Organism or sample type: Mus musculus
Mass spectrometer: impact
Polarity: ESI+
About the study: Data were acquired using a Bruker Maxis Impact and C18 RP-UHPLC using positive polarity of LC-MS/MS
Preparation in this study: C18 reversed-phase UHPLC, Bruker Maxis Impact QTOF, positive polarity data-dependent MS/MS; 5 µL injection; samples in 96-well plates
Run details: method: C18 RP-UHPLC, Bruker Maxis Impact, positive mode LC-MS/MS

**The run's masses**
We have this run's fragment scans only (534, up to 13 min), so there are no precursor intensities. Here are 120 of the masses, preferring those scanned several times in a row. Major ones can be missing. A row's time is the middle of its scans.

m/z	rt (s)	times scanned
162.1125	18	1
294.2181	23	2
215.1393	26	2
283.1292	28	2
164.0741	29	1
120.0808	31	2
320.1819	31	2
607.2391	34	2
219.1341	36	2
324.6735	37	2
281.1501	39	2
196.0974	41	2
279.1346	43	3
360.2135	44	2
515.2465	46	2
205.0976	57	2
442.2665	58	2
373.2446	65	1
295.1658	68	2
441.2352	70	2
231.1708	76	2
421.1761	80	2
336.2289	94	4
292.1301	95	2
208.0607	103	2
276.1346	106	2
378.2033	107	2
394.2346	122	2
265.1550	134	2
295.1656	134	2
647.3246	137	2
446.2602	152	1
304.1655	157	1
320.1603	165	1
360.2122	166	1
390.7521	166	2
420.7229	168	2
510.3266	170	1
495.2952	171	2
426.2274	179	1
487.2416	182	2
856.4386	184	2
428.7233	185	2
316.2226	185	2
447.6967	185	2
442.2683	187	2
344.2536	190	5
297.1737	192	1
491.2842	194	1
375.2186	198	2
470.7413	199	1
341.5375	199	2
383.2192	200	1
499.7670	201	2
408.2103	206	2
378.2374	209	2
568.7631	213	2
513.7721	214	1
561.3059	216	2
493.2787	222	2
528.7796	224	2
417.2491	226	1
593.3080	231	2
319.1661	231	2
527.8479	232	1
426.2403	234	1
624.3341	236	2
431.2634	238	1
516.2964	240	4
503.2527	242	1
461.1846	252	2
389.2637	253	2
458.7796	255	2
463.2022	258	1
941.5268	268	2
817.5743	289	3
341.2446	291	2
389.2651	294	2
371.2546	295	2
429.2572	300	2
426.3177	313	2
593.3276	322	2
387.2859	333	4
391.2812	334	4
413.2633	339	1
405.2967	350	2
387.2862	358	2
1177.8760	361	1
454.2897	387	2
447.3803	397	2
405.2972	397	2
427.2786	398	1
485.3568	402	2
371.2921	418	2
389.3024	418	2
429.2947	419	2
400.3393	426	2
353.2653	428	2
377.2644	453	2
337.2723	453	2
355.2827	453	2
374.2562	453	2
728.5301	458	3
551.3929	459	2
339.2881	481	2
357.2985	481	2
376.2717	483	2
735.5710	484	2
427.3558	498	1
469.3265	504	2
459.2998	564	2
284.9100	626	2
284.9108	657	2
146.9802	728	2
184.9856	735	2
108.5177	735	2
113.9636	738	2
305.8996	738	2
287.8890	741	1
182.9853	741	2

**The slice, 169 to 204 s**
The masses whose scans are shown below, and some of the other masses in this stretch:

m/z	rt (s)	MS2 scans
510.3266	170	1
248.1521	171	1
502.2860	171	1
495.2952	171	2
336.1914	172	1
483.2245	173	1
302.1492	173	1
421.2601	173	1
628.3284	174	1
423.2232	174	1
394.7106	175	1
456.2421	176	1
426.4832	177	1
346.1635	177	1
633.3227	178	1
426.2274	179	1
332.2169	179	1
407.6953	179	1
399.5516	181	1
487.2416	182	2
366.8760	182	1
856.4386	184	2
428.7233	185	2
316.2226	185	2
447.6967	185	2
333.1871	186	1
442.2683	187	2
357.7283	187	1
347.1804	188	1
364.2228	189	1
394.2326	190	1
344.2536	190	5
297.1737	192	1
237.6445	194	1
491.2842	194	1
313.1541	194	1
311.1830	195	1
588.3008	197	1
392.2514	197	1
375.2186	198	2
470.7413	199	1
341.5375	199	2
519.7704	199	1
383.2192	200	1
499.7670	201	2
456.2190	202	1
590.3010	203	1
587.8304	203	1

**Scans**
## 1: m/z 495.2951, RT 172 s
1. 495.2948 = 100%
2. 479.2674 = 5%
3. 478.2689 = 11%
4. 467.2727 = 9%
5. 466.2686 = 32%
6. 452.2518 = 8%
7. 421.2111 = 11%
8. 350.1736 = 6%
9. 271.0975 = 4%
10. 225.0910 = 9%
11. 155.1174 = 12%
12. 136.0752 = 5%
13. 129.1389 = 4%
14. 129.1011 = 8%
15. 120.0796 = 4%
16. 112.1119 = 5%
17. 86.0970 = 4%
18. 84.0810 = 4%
C28H39N4O4+; most likely C28H38N4O4 as [M+H]+. No structure assigned. Class: Macrolactams. This scan alone may not settle the call.
Peaks:
- m/z 84.0810 C5H10N+
- m/z 86.0970 C5H12N+
- m/z 112.1119 C7H14N+
- m/z 129.1389 C7H17N2+
- m/z 136.0752 C8H10NO+
- m/z 155.1174 C8H15N2O+
- m/z 225.0910 C15H13O2+
- m/z 271.0975 C17H11N4+
- m/z 350.1736 C22H24NO3+
- m/z 421.2111 C25H29N2O4+
- m/z 452.2518 C26H34N3O4+
- m/z 466.2686 C27H36N3O4+
- m/z 478.2689 C28H36N3O4+
- m/z 495.2948 precursor
Candidates for C28H38N4O4 [M+H]+, with the chance of each:
- O=C1CC2NCCCNCCCCN(CCCN1)C(=O)CCc1ccc(O)c(c1)Oc1ccc2cc1 (in silico): 0.12
- not listed: 0.88

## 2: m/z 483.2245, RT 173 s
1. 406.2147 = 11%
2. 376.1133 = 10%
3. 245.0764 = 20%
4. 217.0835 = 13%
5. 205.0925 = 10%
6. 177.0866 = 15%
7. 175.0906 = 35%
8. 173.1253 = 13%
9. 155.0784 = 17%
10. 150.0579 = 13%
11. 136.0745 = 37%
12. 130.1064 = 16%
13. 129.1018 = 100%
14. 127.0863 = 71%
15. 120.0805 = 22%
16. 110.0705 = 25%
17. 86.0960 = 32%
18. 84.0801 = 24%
Fragments with one fitting formula: 86.0960 C5H12N+, 84.0801 C5H10N+.

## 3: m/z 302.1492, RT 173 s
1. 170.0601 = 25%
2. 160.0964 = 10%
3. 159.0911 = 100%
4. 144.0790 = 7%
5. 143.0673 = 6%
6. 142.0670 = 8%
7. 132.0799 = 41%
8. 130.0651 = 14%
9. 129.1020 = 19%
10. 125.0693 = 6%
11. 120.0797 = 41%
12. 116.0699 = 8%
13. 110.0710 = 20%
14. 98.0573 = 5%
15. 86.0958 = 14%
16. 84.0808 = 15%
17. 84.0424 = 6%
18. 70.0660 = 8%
Likely trp-pro, NC(Cc1c[nH]c2ccccc12)C(=O)N1CCCC1C(=O)O or a close isomer (C16H19N3O3, [M+H]+). Class: Carboxylic acids and derivatives.
Peaks:
- m/z 70.0660 C4H8N+
- m/z 84.0424 C4H6NO+
- m/z 84.0808 C5H10N+
- m/z 86.0958 C5H12N+
- m/z 110.0710 C5H8N3+
- m/z 116.0699 C5H10NO2+
- m/z 125.0693 C6H9N2O+
- m/z 130.0651 C9H8N+
- m/z 132.0799 C9H10N+
- m/z 144.0790 C10H10N+
- m/z 159.0911 C10H11N2+
- m/z 170.0601 C11H8NO+

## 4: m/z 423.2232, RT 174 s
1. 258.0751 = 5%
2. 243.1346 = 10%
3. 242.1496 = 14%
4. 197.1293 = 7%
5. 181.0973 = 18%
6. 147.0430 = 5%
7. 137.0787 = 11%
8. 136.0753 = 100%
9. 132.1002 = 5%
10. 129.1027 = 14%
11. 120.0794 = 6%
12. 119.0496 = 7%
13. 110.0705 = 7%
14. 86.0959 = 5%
Ion formula probably C20H31N4O6+. This scan alone may not settle the call.
Peaks:
- m/z 86.0959 C5H12N+
- m/z 110.0705 C5H8N3+
- m/z 119.0496 C8H7O+
- m/z 132.1002 C6H14NO2+
- m/z 136.0753 C8H10NO+
- m/z 147.0430 C9H7O2+
- m/z 181.0973 C9H13N2O2+
- m/z 197.1293 C15H17+
Candidates for C20H30N4O6 [M+H]+, with the chance of each:
- NCCCCN(CCCN)C(=O)C(Cc1ccc(O)cc1)NC(=O)C1OC1C(=O)O: 0.10
- Tyr-Gln-Leu, CC(C)CC(NC(=O)C(CCC(N)=O)NC(=O)C(N)Cc1ccc(O)cc1)C(=O)O: 0.07
- Gln-Tyr-Ile, CCC(C)C(NC(=O)C(Cc1ccc(O)cc1)NC(=O)C(N)CCC(N)=O)C(=O)O: 0.03
- not listed: 0.80

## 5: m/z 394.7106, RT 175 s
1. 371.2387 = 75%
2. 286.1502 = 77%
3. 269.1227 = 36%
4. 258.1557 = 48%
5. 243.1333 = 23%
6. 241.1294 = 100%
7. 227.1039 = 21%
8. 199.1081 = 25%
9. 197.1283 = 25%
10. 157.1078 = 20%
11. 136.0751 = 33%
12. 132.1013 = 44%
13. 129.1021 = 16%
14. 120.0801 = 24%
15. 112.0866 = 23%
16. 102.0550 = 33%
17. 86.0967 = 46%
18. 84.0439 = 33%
Fragments with one fitting formula: 102.0550 C4H8NO2+, 86.0967 C5H12N+.

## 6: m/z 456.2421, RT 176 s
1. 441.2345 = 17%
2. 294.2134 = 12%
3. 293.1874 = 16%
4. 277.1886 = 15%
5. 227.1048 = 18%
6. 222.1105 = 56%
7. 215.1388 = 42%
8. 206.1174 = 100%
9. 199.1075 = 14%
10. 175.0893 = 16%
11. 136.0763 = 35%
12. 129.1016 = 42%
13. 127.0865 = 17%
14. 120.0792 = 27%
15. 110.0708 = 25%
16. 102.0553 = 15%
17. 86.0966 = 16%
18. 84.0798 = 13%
Ion formula probably C23H38NO6S+. The call may need more than this one scan.
Peaks:
- m/z 84.0798 C5H10N+
- m/z 86.0966 C5H12N+
- m/z 102.0553 C4H8NO2+
- m/z 222.1105 C12H16NO3+
- m/z 227.1048 C15H15O2+
- m/z 293.1874 C21H25O+

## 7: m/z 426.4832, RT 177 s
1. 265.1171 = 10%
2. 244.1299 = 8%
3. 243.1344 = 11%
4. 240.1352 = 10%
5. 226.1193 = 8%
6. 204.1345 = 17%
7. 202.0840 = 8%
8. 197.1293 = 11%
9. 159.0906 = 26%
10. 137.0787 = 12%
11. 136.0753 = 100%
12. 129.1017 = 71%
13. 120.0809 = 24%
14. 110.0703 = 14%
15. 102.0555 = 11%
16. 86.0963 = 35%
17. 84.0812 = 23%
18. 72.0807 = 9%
Fragments with one fitting formula: 102.0555 C4H8NO2+, 86.0963 C5H12N+, 84.0812 C5H10N+, 72.0807 C4H10N+.

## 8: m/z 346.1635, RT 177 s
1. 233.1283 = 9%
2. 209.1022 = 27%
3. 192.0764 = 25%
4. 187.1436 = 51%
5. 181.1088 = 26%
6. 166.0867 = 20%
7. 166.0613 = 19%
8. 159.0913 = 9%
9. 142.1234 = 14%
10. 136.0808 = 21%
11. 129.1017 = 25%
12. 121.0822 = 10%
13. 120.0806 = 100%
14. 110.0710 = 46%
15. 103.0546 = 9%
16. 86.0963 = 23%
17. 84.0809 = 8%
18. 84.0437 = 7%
Fragments with one fitting formula: 86.0963 C5H12N+, 84.0809 C5H10N+.

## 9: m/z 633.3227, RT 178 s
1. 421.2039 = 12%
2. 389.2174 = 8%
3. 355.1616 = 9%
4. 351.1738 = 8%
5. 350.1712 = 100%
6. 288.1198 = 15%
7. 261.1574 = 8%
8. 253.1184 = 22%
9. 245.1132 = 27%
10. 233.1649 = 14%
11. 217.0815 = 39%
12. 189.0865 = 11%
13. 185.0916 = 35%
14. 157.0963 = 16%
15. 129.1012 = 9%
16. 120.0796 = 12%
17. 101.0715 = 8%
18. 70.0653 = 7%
Fragments with one fitting formula: 101.0715 C4H9N2O+, 70.0653 C4H8N+.

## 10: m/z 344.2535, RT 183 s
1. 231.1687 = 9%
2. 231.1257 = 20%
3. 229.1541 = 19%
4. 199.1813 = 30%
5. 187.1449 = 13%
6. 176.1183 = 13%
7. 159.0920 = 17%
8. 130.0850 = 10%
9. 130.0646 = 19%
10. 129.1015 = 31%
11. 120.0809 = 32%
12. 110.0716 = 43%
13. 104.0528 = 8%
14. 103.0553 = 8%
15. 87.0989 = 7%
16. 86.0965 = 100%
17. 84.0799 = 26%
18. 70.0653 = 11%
C17H34N3O4+; most likely C17H33N3O4 as [M+H]+. No structure assigned.
Peaks:
- m/z 70.0653 C4H8N+
- m/z 84.0799 C5H10N+
- m/z 86.0965 C5H12N+
- m/z 130.0646 C9H8N+
- m/z 130.0850 C6H12NO2+
- m/z 159.0920 C10H11N2+
- m/z 187.1449 C14H19+
- m/z 229.1541 C11H21N2O3+
- m/z 231.1687 C11H23N2O3+

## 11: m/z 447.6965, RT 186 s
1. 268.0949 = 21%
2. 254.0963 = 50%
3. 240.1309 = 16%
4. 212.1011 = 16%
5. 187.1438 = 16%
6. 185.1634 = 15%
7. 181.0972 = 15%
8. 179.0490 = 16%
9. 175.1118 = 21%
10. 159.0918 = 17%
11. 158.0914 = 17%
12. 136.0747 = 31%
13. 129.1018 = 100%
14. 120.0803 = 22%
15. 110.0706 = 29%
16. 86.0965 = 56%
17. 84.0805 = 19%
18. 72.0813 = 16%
Fragments with one fitting formula: 86.0965 C5H12N+, 84.0805 C5H10N+, 72.0813 C4H10N+.

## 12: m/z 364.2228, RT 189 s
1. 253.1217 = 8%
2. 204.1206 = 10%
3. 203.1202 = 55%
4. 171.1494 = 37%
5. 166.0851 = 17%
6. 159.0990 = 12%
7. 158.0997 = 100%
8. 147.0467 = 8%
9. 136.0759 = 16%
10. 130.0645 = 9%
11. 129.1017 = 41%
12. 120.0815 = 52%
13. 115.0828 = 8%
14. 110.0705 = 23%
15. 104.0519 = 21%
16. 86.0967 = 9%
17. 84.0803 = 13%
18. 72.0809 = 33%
C19H30N3O4+; most likely C19H29N3O4 as [M+H]+. No structure assigned. Class: Polypeptides.
Peaks:
- m/z 72.0809 C4H10N+
- m/z 84.0803 C5H10N+
- m/z 86.0967 C5H12N+
- m/z 110.0705 C5H8N3+
- m/z 130.0645 C9H8N+
- m/z 136.0759 C8H10NO+
- m/z 166.0851 C9H12NO2+
- m/z 171.1494 C9H19N2O+
- m/z 253.1217 C17H17O2+

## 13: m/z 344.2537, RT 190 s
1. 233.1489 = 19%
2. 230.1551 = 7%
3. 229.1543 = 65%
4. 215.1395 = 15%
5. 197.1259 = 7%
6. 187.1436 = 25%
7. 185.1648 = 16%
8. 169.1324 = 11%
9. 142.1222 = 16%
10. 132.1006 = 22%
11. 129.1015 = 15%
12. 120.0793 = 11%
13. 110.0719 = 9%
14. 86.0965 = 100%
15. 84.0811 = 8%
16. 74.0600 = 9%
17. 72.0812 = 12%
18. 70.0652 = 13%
C17H34N3O4+; most likely C17H33N3O4 as [M+H]+. No structure assigned.
Peaks:
- m/z 70.0652 C4H8N+
- m/z 72.0812 C4H10N+
- m/z 74.0600 C3H8NO+
- m/z 84.0811 C5H10N+
- m/z 86.0965 C5H12N+
- m/z 132.1006 C6H14NO2+
- m/z 142.1222 C8H16NO+
- m/z 169.1324 C9H17N2O+
- m/z 185.1648 C10H21N2O+
- m/z 187.1436 C9H19N2O2+
- m/z 197.1259 C10H17N2O2+
- m/z 229.1543 C11H21N2O3+
- m/z 233.1489 C10H21N2O4+

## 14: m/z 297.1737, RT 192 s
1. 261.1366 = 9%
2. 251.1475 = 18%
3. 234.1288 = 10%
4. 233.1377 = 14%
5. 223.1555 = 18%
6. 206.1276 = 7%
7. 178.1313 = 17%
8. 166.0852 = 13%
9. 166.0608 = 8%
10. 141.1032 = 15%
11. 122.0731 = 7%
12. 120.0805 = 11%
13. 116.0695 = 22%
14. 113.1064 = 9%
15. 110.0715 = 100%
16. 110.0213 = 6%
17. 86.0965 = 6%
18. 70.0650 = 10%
Fragments with one fitting formula: 116.0695 C5H10NO2+, 113.1064 C6H13N2+, 86.0965 C5H12N+, 70.0650 C4H8N+.

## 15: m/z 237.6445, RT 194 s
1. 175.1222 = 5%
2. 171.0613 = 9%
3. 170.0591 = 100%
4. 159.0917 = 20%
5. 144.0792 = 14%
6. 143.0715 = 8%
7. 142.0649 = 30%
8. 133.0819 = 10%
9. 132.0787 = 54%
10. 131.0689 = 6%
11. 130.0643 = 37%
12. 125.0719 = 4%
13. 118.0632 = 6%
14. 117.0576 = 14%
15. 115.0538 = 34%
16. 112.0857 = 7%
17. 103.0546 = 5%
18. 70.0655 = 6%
No confident match or formula.

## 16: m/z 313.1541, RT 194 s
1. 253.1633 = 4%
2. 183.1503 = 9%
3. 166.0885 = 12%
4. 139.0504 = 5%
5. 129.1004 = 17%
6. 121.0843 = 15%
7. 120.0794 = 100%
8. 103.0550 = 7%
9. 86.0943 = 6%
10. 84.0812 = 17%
Phe-Phe, NC(Cc1ccccc1)C(=O)NC(Cc1ccccc1)C(=O)O or a close isomer (C18H20N2O3, [M+H]+). Class: Carboxylic acids and derivatives.
Peaks:
- m/z 84.0812 C5H10N+
- m/z 86.0943 C5H12N+
- m/z 103.0550 C8H7+
- m/z 139.0504 C6H7N2O2+

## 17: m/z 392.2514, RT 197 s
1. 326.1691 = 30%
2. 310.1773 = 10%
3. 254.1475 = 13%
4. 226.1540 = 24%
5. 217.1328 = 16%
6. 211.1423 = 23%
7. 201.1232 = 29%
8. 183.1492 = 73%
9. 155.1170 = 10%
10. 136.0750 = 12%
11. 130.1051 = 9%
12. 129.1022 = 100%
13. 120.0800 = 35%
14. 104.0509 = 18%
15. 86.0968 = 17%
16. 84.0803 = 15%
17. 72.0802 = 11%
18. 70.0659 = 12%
Fragments with one fitting formula: 86.0968 C5H12N+, 84.0803 C5H10N+, 72.0802 C4H10N+, 70.0659 C4H8N+. Ranked ion formulas (unconfirmed): C21H34N3O4+, score 0.18.

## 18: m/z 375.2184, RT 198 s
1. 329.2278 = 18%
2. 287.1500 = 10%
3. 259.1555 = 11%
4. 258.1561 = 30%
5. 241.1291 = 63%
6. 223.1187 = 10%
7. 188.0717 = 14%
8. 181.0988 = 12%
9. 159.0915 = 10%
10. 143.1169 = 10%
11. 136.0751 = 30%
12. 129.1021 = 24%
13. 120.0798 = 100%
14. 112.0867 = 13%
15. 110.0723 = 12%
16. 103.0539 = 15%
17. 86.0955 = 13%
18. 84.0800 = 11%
Ion formula probably C16H31N4O6+. The call may need more than this one scan.
Peaks:
- m/z 84.0800 C5H10N+
- m/z 86.0955 C5H12N+
- m/z 103.0539 C8H7+
- m/z 112.0867 C5H10N3+
- m/z 136.0751 C8H10NO+
- m/z 143.1169 C7H15N2O+
- m/z 159.0915 C10H11N2+
- m/z 181.0988 C14H13+
- m/z 259.1555 C14H19N4O+
- m/z 287.1500 C15H19N4O2+

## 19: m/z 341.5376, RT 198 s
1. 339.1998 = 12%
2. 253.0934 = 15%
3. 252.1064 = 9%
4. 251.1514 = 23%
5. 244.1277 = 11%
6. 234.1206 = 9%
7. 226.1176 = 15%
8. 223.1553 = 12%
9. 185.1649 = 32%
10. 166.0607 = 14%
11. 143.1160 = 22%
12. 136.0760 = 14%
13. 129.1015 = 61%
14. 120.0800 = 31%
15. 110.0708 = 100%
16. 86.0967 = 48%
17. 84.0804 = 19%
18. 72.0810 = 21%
Fragments with one fitting formula: 86.0967 C5H12N+, 84.0804 C5H10N+, 72.0810 C4H10N+.

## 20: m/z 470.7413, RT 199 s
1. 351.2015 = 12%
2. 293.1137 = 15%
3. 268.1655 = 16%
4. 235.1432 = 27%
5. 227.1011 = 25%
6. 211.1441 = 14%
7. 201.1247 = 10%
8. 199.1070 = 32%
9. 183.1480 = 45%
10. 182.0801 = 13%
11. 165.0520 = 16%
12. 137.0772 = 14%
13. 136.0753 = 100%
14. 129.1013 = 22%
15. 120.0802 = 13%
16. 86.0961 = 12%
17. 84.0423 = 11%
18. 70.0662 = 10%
Fragments with one fitting formula: 86.0961 C5H12N+, 70.0662 C4H8N+.

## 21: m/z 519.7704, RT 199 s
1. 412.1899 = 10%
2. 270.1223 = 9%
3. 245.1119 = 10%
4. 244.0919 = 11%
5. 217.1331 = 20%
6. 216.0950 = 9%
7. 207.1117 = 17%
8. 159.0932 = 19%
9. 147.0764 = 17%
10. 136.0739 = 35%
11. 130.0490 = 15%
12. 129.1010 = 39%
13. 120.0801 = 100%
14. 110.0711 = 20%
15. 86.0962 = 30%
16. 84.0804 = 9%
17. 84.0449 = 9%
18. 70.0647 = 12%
Fragments with one fitting formula: 86.0962 C5H12N+, 84.0804 C5H10N+, 84.0449 C4H6NO+, 70.0647 C4H8N+.

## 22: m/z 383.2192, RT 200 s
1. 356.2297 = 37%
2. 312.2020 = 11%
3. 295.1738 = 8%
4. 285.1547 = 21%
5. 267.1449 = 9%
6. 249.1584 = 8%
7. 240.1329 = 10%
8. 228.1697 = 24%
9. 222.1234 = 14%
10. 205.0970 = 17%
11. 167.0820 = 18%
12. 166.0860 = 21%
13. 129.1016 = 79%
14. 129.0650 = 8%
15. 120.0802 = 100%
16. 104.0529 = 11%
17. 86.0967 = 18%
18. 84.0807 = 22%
Fragments with one fitting formula: 86.0967 C5H12N+, 84.0807 C5H10N+.

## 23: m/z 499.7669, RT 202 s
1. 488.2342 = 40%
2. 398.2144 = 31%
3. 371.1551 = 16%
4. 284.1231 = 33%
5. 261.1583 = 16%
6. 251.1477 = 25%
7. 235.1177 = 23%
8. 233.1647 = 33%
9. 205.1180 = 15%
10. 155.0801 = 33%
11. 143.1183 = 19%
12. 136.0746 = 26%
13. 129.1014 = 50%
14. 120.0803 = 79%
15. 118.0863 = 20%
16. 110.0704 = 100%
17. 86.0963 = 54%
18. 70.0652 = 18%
Fragments with one fitting formula: 143.1183 C7H15N2O+, 118.0863 C5H12NO2+, 86.0963 C5H12N+, 70.0652 C4H8N+.

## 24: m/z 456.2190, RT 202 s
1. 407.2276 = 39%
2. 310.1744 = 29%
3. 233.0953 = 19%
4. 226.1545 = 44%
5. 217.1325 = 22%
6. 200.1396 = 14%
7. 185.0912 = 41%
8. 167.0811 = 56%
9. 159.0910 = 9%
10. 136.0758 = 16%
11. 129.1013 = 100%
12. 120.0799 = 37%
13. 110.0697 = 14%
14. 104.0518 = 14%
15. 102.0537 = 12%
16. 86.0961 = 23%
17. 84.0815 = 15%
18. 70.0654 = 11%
Fragments with one fitting formula: 102.0537 C4H8NO2+, 86.0961 C5H12N+, 84.0815 C5H10N+, 70.0654 C4H8N+.

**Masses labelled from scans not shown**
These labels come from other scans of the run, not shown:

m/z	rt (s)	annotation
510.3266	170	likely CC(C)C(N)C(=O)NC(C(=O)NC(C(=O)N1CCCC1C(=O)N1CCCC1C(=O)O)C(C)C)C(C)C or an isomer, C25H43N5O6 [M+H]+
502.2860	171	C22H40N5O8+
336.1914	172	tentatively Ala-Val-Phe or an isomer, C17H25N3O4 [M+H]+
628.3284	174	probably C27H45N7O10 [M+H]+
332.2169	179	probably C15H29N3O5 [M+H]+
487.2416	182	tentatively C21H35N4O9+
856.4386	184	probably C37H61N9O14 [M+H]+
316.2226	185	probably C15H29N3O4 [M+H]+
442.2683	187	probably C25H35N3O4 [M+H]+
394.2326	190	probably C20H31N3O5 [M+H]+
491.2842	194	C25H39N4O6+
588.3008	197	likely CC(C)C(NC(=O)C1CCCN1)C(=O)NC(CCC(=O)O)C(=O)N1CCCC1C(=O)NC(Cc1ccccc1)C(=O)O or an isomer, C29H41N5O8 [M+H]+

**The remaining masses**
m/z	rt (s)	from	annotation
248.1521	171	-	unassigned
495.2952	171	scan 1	probably C28H38N4O4 [M+H]+
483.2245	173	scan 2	unassigned
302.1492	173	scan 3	likely trp-pro or an isomer, C16H19N3O3 [M+H]+
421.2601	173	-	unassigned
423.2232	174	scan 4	tentatively C20H31N4O6+
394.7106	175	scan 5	unassigned
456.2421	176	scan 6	tentatively C23H38NO6S+
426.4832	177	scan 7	unassigned
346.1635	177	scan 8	unassigned
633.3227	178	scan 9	unassigned
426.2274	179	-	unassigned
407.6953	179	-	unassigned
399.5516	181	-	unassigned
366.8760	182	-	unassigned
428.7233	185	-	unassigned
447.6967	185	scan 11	unassigned
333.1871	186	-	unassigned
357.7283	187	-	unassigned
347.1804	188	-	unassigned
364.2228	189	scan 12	probably C19H29N3O4 [M+H]+
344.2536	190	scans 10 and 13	probably C17H33N3O4 [M+H]+
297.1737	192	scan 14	unassigned
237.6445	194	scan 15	unassigned
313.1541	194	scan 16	Phe-Phe or an isomer, C18H20N2O3 [M+H]+
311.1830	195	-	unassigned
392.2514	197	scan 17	unassigned
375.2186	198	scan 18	tentatively C16H31N4O6+
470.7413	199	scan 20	unassigned
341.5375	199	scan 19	unassigned
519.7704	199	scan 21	unassigned
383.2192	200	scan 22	unassigned
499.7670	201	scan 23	unassigned
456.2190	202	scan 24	unassigned
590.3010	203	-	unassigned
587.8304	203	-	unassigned